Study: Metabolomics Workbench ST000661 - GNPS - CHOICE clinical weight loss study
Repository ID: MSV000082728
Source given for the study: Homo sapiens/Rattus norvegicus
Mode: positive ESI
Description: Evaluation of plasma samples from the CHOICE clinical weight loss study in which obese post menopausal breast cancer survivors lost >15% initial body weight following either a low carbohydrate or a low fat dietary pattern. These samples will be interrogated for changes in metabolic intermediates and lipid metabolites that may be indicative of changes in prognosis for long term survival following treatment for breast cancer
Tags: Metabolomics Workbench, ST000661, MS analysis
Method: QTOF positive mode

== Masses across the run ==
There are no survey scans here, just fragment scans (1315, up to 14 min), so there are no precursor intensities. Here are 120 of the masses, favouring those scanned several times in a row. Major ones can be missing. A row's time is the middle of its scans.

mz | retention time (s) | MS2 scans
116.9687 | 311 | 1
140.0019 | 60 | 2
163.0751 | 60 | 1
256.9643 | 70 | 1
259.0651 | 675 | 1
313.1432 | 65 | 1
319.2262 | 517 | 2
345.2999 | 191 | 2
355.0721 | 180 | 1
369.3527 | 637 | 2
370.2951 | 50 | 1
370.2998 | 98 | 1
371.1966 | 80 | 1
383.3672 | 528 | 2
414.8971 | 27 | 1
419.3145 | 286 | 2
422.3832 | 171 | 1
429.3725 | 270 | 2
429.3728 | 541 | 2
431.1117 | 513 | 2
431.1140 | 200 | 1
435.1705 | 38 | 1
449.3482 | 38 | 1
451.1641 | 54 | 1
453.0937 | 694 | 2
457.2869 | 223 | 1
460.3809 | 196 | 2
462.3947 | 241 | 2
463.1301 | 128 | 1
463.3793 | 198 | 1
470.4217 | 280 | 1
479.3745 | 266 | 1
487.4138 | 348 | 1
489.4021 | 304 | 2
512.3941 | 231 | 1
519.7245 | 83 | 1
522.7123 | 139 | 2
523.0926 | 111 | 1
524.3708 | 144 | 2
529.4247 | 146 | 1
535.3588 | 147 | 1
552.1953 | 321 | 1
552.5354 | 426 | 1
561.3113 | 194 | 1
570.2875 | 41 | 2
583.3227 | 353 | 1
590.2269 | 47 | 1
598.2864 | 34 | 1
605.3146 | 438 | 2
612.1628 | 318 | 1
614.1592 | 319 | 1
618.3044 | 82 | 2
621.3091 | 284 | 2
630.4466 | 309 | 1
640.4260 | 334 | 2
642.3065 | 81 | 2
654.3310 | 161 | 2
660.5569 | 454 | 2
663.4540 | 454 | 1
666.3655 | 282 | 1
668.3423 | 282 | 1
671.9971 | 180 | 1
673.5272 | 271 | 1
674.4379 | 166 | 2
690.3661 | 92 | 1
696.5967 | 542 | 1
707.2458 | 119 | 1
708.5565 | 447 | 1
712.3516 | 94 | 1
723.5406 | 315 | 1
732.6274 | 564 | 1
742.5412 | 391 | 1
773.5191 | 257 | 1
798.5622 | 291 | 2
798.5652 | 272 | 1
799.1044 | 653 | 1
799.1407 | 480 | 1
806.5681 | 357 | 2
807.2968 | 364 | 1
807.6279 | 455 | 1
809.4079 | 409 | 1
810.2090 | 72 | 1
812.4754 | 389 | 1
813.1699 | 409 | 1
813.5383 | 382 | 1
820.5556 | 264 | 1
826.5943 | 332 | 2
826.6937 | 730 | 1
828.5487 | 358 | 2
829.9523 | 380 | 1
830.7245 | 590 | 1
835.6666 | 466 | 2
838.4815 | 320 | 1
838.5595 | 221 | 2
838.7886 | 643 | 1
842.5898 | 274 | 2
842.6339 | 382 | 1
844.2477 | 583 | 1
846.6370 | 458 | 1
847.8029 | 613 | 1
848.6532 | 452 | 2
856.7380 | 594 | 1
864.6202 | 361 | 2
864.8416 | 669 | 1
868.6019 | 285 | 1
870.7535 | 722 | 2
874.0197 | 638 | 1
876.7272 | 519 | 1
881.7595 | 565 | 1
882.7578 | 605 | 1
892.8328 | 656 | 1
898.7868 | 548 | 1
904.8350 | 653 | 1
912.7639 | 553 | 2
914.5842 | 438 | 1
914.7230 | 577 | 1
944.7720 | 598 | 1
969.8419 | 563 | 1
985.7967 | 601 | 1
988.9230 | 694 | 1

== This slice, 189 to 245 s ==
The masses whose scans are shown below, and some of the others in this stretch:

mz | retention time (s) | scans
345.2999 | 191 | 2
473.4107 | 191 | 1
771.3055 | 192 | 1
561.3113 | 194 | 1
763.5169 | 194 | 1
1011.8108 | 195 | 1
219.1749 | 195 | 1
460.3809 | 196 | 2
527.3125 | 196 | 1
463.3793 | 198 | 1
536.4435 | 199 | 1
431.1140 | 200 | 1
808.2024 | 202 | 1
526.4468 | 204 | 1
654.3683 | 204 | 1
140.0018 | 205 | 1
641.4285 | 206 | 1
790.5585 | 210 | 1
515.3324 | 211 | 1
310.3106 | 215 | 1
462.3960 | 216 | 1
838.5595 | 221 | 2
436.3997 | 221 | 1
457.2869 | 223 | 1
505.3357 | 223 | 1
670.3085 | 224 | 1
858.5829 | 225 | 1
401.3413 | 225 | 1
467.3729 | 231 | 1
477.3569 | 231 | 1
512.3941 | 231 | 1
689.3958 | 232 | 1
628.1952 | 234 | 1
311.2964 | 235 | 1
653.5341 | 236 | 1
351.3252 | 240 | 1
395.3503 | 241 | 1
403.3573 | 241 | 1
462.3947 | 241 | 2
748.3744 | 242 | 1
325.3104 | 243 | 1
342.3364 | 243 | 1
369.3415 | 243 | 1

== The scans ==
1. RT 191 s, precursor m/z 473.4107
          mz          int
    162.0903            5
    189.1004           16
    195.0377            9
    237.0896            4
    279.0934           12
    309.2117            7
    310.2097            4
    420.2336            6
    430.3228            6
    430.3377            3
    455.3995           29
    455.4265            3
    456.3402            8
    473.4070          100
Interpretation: Tentative composition C30H53N2O2+.

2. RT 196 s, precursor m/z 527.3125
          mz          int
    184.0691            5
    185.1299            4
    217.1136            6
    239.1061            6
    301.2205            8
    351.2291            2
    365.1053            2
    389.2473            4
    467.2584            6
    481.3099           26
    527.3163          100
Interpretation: Ranked ion formulas (unconfirmed): C27H47N2O6S+, score 0.17. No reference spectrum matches.

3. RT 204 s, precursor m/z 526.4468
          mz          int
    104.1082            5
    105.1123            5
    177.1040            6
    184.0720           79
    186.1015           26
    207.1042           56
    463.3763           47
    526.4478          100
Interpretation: By mass alone: 105.1123 C3H13N4+, 104.1082 C5H14NO+. Formula: undetermined. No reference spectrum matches.

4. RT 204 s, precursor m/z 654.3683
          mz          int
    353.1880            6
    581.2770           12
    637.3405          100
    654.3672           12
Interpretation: Precursor loses NH3 to 637.3405. Ranked ion formulas (unconfirmed): C28H57NNaO14+, score 0.26; C43H48N3O3+, score 0.13. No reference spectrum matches.

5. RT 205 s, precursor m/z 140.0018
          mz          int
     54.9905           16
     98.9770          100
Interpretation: Reads as inorganic or metal-containing ion. Estimated probability 0.80.

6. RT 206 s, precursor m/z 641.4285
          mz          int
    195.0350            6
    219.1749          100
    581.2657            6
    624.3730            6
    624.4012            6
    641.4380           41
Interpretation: Ranked ion formulas (unconfirmed): C36H57N4O6+, score 0.15. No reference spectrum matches.

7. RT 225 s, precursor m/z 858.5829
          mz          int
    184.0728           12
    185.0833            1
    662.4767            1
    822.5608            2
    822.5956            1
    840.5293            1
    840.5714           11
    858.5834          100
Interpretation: Precursor loses H2O to 840.5714, 2 H2O to 822.5608. Formula: undetermined. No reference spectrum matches.

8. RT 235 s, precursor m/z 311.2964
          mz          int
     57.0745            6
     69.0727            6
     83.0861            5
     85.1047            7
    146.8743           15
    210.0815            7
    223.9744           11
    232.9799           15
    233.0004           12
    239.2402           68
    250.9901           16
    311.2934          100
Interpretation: Composition C20H39O2+; not identified further. This scan alone may not settle the call.

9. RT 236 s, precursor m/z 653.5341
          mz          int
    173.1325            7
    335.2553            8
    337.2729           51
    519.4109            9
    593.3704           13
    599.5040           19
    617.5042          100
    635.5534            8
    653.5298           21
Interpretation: Tentative composition C39H73O7+.

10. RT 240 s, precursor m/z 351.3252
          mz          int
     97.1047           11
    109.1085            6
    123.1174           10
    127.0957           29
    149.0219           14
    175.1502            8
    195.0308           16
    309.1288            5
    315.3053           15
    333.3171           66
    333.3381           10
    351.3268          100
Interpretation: Tentative composition C23H43O2+. Estimated probability 0.66.
Assigned peaks: 123.1174: C9H15+; 315.3053: C23H39+ (loss of 2 H2O); 333.3171: C23H41O+ (loss of H2O); 351.3268: C23H43O2+ (precursor)

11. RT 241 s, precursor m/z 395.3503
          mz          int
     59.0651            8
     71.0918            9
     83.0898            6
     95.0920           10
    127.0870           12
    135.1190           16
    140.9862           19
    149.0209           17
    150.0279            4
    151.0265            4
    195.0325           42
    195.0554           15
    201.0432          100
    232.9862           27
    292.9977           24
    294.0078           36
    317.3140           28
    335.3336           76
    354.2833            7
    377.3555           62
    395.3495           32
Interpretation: Tentative composition C25H47O3+. This scan alone may not settle the call. Much of the strong signal is not assigned to this ion.

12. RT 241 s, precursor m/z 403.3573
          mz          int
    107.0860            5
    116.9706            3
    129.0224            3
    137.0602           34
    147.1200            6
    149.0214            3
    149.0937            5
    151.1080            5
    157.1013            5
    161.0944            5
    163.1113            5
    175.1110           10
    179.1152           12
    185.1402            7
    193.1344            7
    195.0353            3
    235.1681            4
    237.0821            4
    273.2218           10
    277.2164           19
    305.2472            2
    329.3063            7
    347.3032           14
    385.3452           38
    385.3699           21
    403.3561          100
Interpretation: Composition C27H47O2+; not identified further. Estimated probability 0.98.
Assigned peaks: 107.0860: C8H11+; 137.0602: C8H9O2+; 157.1013: C12H13+; 163.1113: C11H15O+; 175.1110: C12H15O+; 235.1681: C15H23O2+ (loss of C12H24); 273.2218: C19H29O+ (loss of C8H18O); 277.2164: C18H29O2+ (loss of C9H18); 305.2472: C20H33O2+ (loss of C7H14); 385.3452: C27H45O+ (loss of H2O); 403.3561: C27H47O2+ (precursor)
Structure candidates for C27H46O2 [M+H]+, most likely first: 22% 20S-Hydroxycholesterol, CC(C)CCCC(C)(O)C1CCC2C3CC=C4CC(O)CCC4(C)C3CCC21C; 11% CC(C)CCCC(C)C1CC(O)C2C3=C(CCC12C)C1(C)CCC(O)CC1CC3; 10% 5Alpha-Cholestan-3Beta-Ol-6-One, CC(C)CCCC(C)C1CCC2C3CC(=O)C4CC(O)CCC4(C)C3CCC12C; 57% not listed

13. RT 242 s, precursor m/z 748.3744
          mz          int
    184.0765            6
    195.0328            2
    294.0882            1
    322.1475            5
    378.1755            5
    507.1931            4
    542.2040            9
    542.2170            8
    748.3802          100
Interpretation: Ranked ion formulas (unconfirmed): C35H58NO16+, score 0.26. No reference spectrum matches.

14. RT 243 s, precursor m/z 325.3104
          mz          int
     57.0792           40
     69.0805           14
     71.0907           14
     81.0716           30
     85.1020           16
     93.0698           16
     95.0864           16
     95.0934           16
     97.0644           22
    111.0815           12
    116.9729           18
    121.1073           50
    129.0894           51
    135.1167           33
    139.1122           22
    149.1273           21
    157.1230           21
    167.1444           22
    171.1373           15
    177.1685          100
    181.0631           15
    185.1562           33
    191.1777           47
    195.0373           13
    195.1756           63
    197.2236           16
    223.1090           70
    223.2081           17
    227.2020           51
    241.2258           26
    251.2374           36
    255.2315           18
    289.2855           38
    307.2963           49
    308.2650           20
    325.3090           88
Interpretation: Tentative composition C21H41O2+.

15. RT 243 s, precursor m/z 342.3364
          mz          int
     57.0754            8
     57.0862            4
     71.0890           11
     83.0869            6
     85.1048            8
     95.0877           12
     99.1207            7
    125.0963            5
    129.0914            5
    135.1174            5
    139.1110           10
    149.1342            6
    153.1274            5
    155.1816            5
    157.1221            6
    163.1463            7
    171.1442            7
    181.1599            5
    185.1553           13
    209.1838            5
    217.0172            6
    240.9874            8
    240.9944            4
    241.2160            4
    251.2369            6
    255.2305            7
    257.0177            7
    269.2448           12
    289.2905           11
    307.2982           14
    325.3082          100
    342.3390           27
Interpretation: Composition C21H44NO2+; not identified further. Estimated probability 0.94.
Assigned peaks: 125.0963: C8H13O+; 129.0914: C7H13O2+; 135.1174: C10H15+; 139.1110: C9H15O+; 153.1274: C10H17O+; 157.1221: C9H17O2+ (loss of C12H27N); 181.1599: C12H21O+; 241.2160: C15H29O2+ (loss of C6H15N); 255.2305: C16H31O2+ (loss of C5H13N); 289.2905: C21H37+ (loss of 2 H2O + NH3); 307.2982: C21H39O+ (loss of H2O + NH3); 325.3082: C21H41O2+ (loss of NH3); 342.3390: C21H44NO2+ (precursor)

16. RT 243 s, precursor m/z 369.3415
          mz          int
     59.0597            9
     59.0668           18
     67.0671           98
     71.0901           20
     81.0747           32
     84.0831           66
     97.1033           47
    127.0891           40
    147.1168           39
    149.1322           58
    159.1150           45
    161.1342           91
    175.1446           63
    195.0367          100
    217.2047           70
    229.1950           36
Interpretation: By mass alone: 149.1322 C11H17+, 147.1168 C11H15+, 59.0597 C2H7N2+. Formula: undetermined. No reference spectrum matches.

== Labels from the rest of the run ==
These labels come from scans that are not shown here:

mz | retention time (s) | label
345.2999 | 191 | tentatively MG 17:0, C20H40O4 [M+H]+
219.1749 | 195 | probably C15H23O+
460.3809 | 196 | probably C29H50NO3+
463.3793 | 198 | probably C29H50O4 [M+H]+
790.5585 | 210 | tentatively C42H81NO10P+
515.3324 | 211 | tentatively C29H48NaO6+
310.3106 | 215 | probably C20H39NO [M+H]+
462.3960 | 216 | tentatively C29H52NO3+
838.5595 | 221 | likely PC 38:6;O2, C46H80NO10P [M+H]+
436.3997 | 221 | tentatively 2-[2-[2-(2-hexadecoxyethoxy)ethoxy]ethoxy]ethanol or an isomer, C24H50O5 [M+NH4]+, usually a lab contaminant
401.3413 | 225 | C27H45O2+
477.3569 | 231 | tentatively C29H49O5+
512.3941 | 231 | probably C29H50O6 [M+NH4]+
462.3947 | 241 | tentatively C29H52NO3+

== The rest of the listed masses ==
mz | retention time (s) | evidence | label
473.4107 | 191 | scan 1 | tentatively C30H53N2O2+
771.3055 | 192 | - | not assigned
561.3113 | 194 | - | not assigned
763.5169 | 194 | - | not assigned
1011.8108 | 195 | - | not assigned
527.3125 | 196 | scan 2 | not assigned
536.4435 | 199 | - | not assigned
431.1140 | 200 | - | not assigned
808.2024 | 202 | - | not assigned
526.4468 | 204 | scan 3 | not assigned
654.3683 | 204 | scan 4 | not assigned
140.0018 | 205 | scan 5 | probably an inorganic or metal-containing ion
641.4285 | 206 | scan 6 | not assigned
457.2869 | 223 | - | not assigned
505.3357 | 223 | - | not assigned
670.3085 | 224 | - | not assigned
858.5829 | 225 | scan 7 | not assigned
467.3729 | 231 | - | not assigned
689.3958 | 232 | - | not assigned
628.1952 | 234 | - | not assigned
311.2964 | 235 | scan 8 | probably C20H39O2+
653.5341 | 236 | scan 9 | tentatively C39H73O7+
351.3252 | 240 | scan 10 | tentatively C23H43O2+
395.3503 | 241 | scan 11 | tentatively C25H47O3+ (the spectrum may be mixed)
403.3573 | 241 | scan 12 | C27H47O2+
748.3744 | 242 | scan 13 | not assigned
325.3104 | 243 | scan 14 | tentatively C21H41O2+
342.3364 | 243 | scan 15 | C21H44NO2+
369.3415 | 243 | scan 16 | not assigned